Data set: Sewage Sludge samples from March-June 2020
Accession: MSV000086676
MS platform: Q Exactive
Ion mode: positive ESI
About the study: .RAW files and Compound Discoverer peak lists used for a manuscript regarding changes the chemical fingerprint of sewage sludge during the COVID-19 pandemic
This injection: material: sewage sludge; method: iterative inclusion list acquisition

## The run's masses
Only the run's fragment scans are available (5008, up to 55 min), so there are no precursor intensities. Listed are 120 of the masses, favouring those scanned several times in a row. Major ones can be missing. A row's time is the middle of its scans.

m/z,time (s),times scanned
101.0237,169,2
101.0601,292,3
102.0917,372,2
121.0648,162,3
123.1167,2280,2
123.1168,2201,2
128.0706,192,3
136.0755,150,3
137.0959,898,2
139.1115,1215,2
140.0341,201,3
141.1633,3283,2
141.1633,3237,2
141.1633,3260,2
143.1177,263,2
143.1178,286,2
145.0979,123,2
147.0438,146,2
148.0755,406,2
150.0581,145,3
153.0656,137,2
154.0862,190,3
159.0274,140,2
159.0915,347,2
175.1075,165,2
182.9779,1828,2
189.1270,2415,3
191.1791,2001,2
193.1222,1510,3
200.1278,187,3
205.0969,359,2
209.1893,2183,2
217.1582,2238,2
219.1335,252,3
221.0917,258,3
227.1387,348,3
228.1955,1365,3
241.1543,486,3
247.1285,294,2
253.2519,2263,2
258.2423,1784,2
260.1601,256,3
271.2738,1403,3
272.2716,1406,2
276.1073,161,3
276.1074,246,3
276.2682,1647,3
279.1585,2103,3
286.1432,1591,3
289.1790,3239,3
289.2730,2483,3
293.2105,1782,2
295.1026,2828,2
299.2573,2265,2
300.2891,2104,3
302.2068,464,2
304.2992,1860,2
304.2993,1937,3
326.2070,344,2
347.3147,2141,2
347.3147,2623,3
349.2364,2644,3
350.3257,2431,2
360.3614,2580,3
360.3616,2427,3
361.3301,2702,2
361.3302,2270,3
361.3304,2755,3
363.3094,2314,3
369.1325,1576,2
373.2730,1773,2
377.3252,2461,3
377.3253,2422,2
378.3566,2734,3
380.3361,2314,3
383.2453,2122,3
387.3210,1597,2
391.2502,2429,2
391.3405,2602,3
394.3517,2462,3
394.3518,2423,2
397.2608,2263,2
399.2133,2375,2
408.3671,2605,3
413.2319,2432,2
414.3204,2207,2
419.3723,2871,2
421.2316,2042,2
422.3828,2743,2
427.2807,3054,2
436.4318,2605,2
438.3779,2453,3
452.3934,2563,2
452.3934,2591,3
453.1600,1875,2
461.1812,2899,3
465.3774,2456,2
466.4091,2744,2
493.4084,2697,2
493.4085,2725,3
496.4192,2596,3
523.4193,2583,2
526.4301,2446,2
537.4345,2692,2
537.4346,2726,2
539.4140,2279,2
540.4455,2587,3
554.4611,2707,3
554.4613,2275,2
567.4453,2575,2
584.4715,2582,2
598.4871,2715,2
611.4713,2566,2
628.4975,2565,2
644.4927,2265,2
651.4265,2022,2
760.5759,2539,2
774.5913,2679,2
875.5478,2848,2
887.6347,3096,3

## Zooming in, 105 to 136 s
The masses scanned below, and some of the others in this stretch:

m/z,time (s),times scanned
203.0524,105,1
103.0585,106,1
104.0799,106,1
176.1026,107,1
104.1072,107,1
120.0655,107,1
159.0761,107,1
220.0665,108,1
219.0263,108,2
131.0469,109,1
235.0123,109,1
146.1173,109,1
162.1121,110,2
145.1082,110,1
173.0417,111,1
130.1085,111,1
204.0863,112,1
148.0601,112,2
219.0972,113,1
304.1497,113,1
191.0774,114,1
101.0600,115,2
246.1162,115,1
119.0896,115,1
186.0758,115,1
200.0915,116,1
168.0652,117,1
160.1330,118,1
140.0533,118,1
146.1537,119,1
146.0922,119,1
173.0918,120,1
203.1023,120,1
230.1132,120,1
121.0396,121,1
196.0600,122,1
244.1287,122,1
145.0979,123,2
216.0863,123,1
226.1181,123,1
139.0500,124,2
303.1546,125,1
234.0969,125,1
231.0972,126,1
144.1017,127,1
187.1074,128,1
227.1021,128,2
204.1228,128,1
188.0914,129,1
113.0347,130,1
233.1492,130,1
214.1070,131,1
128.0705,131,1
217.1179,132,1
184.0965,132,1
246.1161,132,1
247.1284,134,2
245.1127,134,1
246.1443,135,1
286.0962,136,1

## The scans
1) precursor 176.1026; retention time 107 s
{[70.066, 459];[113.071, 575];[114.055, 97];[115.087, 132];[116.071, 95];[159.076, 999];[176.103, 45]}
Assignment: Citrulline, C6H13N3O3, [M+H]+, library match (level 2). SMILES N=C(O)NCCCC(N)C(=O)O.
Peaks:
- 176.103: precursor
- 159.076: C6H11N2O3+
- 116.071: C5H10NO2+ (piece *CCCC(N)C(=O)O)
- 115.087: C5H11N2O+
- 114.055: C5H8NO2+
- 113.071: C5H9N2O+
- 70.066: C4H8N+

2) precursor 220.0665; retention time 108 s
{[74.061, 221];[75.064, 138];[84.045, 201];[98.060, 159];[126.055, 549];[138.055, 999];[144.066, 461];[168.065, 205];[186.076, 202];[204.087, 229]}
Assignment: Comes out with scan 1, and together they fit one molecule, C6H13N3O3, as [M+H]+ there and [M+2Na-H]+ here. From this scan alone: Not annotated.

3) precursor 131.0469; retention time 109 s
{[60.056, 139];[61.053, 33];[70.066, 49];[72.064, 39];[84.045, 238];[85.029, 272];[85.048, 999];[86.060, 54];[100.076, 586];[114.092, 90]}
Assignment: Fragments with one fitting formula: 85.029 C4H5O2+, 84.045 C4H6NO+.

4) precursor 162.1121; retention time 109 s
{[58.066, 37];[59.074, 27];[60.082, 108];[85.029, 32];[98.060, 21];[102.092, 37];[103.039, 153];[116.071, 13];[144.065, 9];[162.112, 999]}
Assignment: Composition C7H16NO3+; not identified further.
Peaks:
- 162.112: precursor
- 116.071: C5H10NO2+
- 103.039: C4H7O3+
- 102.092: C5H12NO+
- 98.060: C5H8NO+
- 85.029: C4H5O2+
- 60.082: C3H10N+
- 58.066: C3H8N+

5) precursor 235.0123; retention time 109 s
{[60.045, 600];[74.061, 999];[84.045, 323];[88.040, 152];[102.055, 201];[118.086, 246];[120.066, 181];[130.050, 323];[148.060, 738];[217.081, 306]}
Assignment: Fragments with one fitting formula: 130.050 C5H8NO3+, 102.055 C4H8NO2+, 88.040 C3H6NO2+, 84.045 C4H6NO+.

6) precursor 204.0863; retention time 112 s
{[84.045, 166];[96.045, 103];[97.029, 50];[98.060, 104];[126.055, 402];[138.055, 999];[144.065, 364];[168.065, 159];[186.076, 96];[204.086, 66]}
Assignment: Composition C8H14NO5+; not identified further.
Peaks:
- 204.086: precursor
- 186.076: C8H12NO4+
- 168.065: C8H10NO3+
- 144.065: C6H10NO3+
- 138.055: C7H8NO2+
- 126.055: C6H8NO2+
- 98.060: C5H8NO+
- 97.029: C5H5O2+
- 96.045: C5H6NO+
- 84.045: C4H6NO+

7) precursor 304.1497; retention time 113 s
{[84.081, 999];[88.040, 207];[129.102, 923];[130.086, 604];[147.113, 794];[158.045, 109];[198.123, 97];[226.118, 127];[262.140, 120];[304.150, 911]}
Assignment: Likely formula C12H21N3O6 ([M+H]+, ion C12H22N3O6+).
Peaks:
- 304.150: precursor
- 262.140: C10H20N3O5+
- 226.118: C10H16N3O3+
- 198.123: C9H16N3O2+
- 158.045: C6H8NO4+
- 147.113: C6H15N2O2+
- 130.086: C6H12NO2+
- 129.102: C6H13N2O+
- 88.040: C3H6NO2+
- 84.081: C5H10N+

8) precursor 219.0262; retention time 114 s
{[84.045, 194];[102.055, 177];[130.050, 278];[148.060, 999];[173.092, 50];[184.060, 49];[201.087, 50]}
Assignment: Fragments with one fitting formula: 130.050 C5H8NO3+, 102.055 C4H8NO2+.

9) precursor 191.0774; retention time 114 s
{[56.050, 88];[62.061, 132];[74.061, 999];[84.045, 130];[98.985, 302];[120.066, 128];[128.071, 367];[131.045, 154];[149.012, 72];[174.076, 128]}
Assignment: Ion formula probably C5H11N4O4+. The call may need more than this one scan.
Peaks:
- 131.045: C4H7N2O3+
- 120.066: C4H10NO3+
- 84.045: C4H6NO+
- 74.061: C3H8NO+
- 62.061: C2H8NO+
- 56.050: C3H6N+
Ranked candidates for C5H10N4O4 [M+H]+:
- 2,3-bis(carbamoylamino)propanoic acid, NC(=O)NCC(NC(N)=O)C(=O)O (in silico) (0.08)
- NC(=O)NC(=O)NCC(N)C(=O)O (in silico) (0.06)
- none of these (0.86)

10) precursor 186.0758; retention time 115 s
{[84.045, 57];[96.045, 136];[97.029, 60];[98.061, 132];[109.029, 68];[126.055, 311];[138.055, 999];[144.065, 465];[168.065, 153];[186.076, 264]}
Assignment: Composition C8H12NO4+; not identified further. Class: Organooxygen compounds.
Peaks:
- 186.076: precursor
- 168.065: C8H10NO3+
- 144.065: C6H10NO3+
- 138.055: C7H8NO2+
- 126.055: C6H8NO2+
- 109.029: C6H5O2+
- 98.061: C5H8NO+
- 97.029: C5H5O2+
- 96.045: C5H6NO+
- 84.045: C4H6NO+

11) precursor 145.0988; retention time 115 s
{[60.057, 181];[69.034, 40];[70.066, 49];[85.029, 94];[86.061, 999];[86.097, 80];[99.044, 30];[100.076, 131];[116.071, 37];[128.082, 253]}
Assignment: Fragments with one fitting formula: 100.076 C5H10NO+, 86.097 C5H12N+, 86.061 C4H8NO+, 85.029 C4H5O2+.

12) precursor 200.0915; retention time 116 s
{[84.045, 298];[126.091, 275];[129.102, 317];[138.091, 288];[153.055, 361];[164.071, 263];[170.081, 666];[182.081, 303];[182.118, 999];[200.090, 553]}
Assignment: Ion formula probably C9H14NO4+.
Peaks:
- 200.090: precursor
- 182.081: C9H12NO3+
- 170.081: C8H12NO3+
- 164.071: C9H10NO2+
- 153.055: C8H9O3+
- 138.091: C8H12NO+
- 126.091: C7H12NO+
- 84.045: C4H6NO+

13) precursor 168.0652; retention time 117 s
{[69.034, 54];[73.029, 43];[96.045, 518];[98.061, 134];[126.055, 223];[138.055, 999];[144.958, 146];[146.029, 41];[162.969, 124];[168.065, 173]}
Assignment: Composition C8H10NO3+; not identified further.
Peaks:
- 168.065: precursor
- 138.055: C7H8NO2+
- 126.055: C6H8NO2+
- 98.061: C5H8NO+
- 96.045: C5H6NO+
- 73.029: C3H5O2+
- 69.034: C4H5O+

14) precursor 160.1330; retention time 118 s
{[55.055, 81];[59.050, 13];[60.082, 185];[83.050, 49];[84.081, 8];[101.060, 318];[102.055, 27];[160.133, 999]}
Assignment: Composition C8H18NO2+; not identified further.
Peaks:
- 160.133: precursor
- 102.055: C4H8NO2+
- 101.060: C5H9O2+
- 83.050: C5H7O+
- 60.082: C3H10N+
- 59.050: C3H7O+
- 55.055: C4H7+

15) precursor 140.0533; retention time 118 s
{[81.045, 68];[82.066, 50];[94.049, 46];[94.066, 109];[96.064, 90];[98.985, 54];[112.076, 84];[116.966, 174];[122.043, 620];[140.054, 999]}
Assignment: Composition C6H7N2O2+; not identified further. The selected precursor is its M+1 isotope peak.

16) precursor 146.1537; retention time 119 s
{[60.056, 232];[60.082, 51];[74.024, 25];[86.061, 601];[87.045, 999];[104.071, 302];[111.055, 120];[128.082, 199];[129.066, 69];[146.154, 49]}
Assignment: Ion formula probably C8H20NO+.

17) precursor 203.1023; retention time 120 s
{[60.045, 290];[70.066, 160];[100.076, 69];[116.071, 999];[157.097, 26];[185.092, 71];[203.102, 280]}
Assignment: Likely Ser-Pro, NC(CO)C(=O)N1CCCC1C(=O)O or a close isomer (C8H14N2O4, [M+H]+). Class: Carboxylic acids and derivatives.
Peaks:
- 203.102: precursor
- 185.092: C8H13N2O3+
- 116.071: C5H10NO2+
- 100.076: C5H10NO+
- 70.066: C4H8N+
- 60.045: C2H6NO+

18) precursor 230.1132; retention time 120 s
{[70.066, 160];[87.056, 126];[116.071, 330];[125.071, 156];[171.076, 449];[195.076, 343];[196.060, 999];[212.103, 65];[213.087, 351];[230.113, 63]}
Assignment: Composition C9H16N3O4+; not identified further. Class: Carboxylic acids and derivatives.
Peaks:
- 230.113: precursor
- 213.087: C9H13N2O4+
- 212.103: C9H14N3O3+
- 195.076: C9H11N2O3+
- 171.076: C7H11N2O3+
- 125.071: C6H9N2O+
- 116.071: C5H10NO2+
- 87.056: C3H7N2O+
- 70.066: C4H8N+

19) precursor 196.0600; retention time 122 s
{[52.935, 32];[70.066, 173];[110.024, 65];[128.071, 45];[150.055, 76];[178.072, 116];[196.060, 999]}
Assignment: Composition C9H10NO4+; not identified further. Possibly formed in the source.

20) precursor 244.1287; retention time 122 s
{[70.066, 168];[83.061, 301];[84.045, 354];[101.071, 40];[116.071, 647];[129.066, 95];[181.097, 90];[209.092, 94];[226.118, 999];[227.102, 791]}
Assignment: [M+H]+ of C10H17N3O4; a weak lead is glutaminylproline, NC(=O)CCC(N)C(=O)N1CCCC1C(=O)O or something close to it.
Peaks:
- 227.102: C10H15N2O4+
- 226.118: C10H16N3O3+
- 209.092: C10H13N2O3+
- 181.097: C9H13N2O2+
- 129.066: C5H9N2O2+
- 116.071: C5H10NO2+
- 84.045: C4H6NO+
- 83.061: C4H7N2+
- 70.066: C4H8N+

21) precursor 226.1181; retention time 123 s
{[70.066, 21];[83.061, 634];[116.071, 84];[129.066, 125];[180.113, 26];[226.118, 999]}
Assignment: Elutes with scan 20, and together they fit one molecule, C10H17N3O4, as [M+H]+ there and [M+H-H2O]+ here. That would make the ion C10H16N3O3+.
Peaks:
- 226.118: precursor
- 180.113: C9H14N3O+
- 129.066: C5H9N2O2+
- 116.071: C5H10NO2+
- 83.061: C4H7N2+

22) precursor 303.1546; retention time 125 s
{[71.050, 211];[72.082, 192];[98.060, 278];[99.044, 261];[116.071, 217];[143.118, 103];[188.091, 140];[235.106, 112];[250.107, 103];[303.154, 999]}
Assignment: Composition C13H23N2O6+; not identified further.
Peaks:
- 303.154: precursor
- 250.107: C13H16NO4+
- 188.091: C8H14NO4+
- 143.118: C7H15N2O+
- 116.071: C5H10NO2+
- 99.044: C5H7O2+
- 98.060: C5H8NO+
- 72.082: C4H10N+
- 71.050: C4H7O+
Ranked candidates for C13H22N2O6 [M+H]+:
- Mycosporine glutaminol, COC1=C(NC(CO)CCC(N)=O)CC(O)(CO)CC1=O (0.18)
- none of these (0.82)

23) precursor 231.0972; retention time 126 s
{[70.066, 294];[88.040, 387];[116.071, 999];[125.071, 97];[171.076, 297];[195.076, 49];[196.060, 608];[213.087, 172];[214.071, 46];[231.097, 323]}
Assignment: Likely Aspartyl-proline, NC(CC(=O)O)C(=O)N1CCCC1C(=O)O or a close isomer (C9H14N2O5, [M+H]+).
Peaks:
- 231.097: precursor
- 214.071: C9H12NO5+
- 213.087: C9H13N2O4+
- 196.060: C9H10NO4+
- 195.076: C9H11N2O3+
- 171.076: C7H11N2O3+
- 125.071: C6H9N2O+
- 116.071: C5H10NO2+
- 88.040: C3H6NO2+
- 70.066: C4H8N+

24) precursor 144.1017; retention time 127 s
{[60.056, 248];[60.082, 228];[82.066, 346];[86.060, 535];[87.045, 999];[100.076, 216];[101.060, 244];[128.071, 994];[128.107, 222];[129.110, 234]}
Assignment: Composition C7H14NO2+; not identified further.
Peaks:
- 128.071: C6H10NO2+
- 101.060: C5H9O2+
- 100.076: C5H10NO+
- 87.045: C4H7O2+
- 86.060: C4H8NO+
- 82.066: C5H8N+
- 60.082: C3H10N+

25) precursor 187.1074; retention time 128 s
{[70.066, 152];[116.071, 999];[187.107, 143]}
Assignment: Likely Alanyl-proline, CC(N)C(=O)N1CCCC1C(=O)O or a close isomer (C8H14N2O3, [M+H]+). Class: Carboxylic acids and derivatives.
Peaks:
- 187.107: precursor
- 116.071: C5H10NO2+
- 70.066: C4H8N+

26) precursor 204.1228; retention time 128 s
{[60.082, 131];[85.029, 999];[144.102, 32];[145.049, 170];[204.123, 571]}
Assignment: Composition C9H18NO4+; not identified further.
Peaks:
- 204.123: precursor
- 145.049: C6H9O4+
- 85.029: C4H5O2+
- 60.082: C3H10N+

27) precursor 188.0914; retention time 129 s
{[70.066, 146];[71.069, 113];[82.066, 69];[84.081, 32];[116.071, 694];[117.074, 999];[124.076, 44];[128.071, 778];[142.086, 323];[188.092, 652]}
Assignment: Likely formula C8H13NO4 ([M+H]+, ion C8H14NO4+).
Peaks:
- 188.092: precursor
- 142.086: C7H12NO2+
- 128.071: C6H10NO2+
- 124.076: C7H10NO+
- 116.071: C5H10NO2+
- 82.066: C5H8N+
- 70.066: C4H8N+
Ranked candidates for C8H13NO4 [M+H]+:
- 1-(2-carboxyethyl)pyrrolidine-2-carboxylic acid, O=C(O)CCN1CCCC1C(=O)O (0.45)
- 6-(carboxymethyl)piperidine-2-carboxylic acid, O=C(O)CC1CCCC(C(=O)O)N1 (0.03)
- none of these (0.52)

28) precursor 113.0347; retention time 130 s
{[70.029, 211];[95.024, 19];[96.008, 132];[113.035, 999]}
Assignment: Likely Uracil, O=c1cc[nH]c(=O)[nH]1 (C4H4N2O2, [M+H]+).
Peaks:
- 113.035: precursor
- 96.008: C4H2NO2+
- 95.024: C4H3N2O+
- 70.029: C3H4NO+
Ranked candidates for C4H4N2O2 [M+H]+:
- Uracil, O=c1cc[nH]c(=O)[nH]1 (0.80)
- none of these (0.20)

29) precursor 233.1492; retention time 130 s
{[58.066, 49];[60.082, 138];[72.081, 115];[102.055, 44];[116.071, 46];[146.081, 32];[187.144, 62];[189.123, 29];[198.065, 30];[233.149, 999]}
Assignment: Composition C10H21N2O4+; not identified further.
Peaks:
- 233.149: precursor
- 189.123: C8H17N2O3+
- 187.144: C9H19N2O2+
- 146.081: C6H12NO3+
- 116.071: C5H10NO2+
- 102.055: C4H8NO2+
- 72.081: C4H10N+
- 60.082: C3H10N+
- 58.066: C3H8N+

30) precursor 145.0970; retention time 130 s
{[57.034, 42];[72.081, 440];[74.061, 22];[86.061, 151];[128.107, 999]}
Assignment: Likely formula C6H12N2O2 ([M+H]+, ion C6H13N2O2+). Much of the strong signal is not assigned to this ion.

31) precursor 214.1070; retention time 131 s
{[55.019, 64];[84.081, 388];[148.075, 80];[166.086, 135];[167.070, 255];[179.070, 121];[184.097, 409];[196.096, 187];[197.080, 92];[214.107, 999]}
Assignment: Likely formula C10H15NO4 ([M+H]+, ion C10H16NO4+).
Peaks:
- 214.107: precursor
- 197.080: C10H13O4+
- 196.096: C10H14NO3+
- 184.097: C9H14NO3+
- 179.070: C10H11O3+
- 167.070: C9H11O3+
- 166.086: C9H12NO2+
- 148.075: C9H10NO+
- 84.081: C5H10N+
- 55.019: C3H3O+

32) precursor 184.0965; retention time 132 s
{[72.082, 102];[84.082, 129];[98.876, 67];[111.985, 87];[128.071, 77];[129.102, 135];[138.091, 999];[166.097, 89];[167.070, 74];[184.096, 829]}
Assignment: Likely formula C9H13NO3 ([M+H]+, ion C9H14NO3+).
Peaks:
- 184.096: precursor
- 167.070: C9H11O3+
- 138.091: C8H12NO+
- 128.071: C6H10NO2+
- 84.082: C5H10N+
- 72.082: C4H10N+

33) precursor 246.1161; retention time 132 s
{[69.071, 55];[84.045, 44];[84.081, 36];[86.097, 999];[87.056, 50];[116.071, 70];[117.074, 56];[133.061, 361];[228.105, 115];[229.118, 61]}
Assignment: [M+H]+ of C10H16N2O5; a weak lead is Glu-Pro, NC(CCC(=O)O)C(=O)N1CCCC1C(=O)O or something close to it. Class: Carboxylic acids and derivatives. The selected precursor is its M+1 isotope peak.

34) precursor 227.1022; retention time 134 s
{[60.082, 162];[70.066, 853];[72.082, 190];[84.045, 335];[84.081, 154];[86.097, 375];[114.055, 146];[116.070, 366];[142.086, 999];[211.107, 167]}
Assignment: Likely formula C10H14N2O4 ([M+H]+, ion C10H15N2O4+). Class: Carboxylic acids and derivatives.
Peaks:
- 142.086: C7H12NO2+
- 116.070: C5H10NO2+
- 114.055: C5H8NO2+
- 86.097: C5H12N+
- 84.081: C5H10N+
- 84.045: C4H6NO+
- 72.082: C4H10N+
- 70.066: C4H8N+
- 60.082: C3H10N+

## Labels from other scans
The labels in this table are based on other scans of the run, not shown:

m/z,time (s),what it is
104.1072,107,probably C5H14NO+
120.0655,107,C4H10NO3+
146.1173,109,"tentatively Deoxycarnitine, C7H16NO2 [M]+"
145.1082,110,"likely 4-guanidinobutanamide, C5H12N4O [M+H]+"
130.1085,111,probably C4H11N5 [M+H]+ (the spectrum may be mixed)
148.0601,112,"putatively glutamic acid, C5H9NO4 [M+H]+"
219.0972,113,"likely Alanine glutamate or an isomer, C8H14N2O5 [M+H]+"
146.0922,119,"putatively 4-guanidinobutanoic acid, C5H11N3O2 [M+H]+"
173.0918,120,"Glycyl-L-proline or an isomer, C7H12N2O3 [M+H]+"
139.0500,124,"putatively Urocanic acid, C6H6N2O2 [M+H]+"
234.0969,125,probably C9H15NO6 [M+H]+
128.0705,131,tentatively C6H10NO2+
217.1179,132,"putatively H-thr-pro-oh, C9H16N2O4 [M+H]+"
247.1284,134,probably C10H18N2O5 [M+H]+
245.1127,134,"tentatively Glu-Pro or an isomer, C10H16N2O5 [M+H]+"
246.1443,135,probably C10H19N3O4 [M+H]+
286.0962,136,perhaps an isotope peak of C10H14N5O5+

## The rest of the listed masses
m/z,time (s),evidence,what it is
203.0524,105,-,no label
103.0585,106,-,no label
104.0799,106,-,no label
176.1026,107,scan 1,"putatively Citrulline, C6H13N3O3 [M+H]+"
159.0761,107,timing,probably [M+H-NH3]+ of the molecule that gives 176.1026 (putatively Citrulline)
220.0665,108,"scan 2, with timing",probably [M+2Na-H]+ of the molecule that gives 176.1026 (putatively Citrulline)
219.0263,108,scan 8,no label
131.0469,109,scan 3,no label
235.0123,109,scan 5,no label
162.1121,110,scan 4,C7H16NO3+
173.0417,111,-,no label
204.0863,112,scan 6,C8H14NO5+
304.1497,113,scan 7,probably C12H21N3O6 [M+H]+
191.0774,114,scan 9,tentatively C5H11N4O4+
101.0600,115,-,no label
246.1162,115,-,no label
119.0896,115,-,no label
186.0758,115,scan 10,C8H12NO4+
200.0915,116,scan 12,tentatively C9H14NO4+
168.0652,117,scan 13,C8H10NO3+
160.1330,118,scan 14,C8H18NO2+
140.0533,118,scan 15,perhaps an isotope peak of C6H7N2O2+
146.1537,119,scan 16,tentatively C8H20NO+
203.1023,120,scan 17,"likely Ser-Pro or an isomer, C8H14N2O4 [M+H]+"
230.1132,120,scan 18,C9H16N3O4+
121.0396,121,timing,probably [M+H-H2O]+ of the molecule that gives 139.0500 (putatively Urocanic acid)
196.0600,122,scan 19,probably C9H10NO4+
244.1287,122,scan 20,"tentatively glutaminylproline or an isomer, C10H17N3O4 [M+H]+"
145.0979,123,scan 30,probably C6H12N2O2 [M+H]+ (the spectrum may be mixed)
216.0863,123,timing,probably [M+H-H2O]+ of the molecule that gives 234.0969 (C9H15NO6)
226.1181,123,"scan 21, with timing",probably [M+H-H2O]+ of the molecule that gives 244.1287 (tentatively glutaminylproline or an isomer)
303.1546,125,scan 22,C13H23N2O6+
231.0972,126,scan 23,"likely Aspartyl-proline or an isomer, C9H14N2O5 [M+H]+"
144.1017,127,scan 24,C7H14NO2+
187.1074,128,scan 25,"likely Alanyl-proline or an isomer, C8H14N2O3 [M+H]+"
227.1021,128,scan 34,probably C10H14N2O4 [M+H]+
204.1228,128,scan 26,C9H18NO4+
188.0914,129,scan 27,probably C8H13NO4 [M+H]+
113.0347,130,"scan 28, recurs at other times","likely Uracil, C4H4N2O2 [M+H]+ (perhaps background, or a peak's tail)"
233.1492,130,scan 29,C10H21N2O4+
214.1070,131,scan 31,probably C10H15NO4 [M+H]+
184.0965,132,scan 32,probably C9H13NO3 [M+H]+
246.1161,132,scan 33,perhaps an isotope peak of C10H17N2O5+

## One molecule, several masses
- At 107 s, 3 masses probably come from one molecule, putatively Citrulline (C6H13N3O3): 176.1026 [M+H]+, 220.0665 [M+2Na-H]+ and 159.0761 [M+H-NH3]+.
- At 122 s, 2 masses probably come from one molecule, tentatively glutaminylproline or an isomer (C10H17N3O4): 244.1287 [M+H]+ and 226.1181 [M+H-H2O]+.
- At 124 s, 2 masses probably come from one molecule, putatively Urocanic acid (C6H6N2O2): 139.0500 [M+H]+ and 121.0396 [M+H-H2O]+.
- At 125 s, 2 masses probably come from one molecule, C9H15NO6: 234.0969 [M+H]+ and 216.0863 [M+H-H2O]+.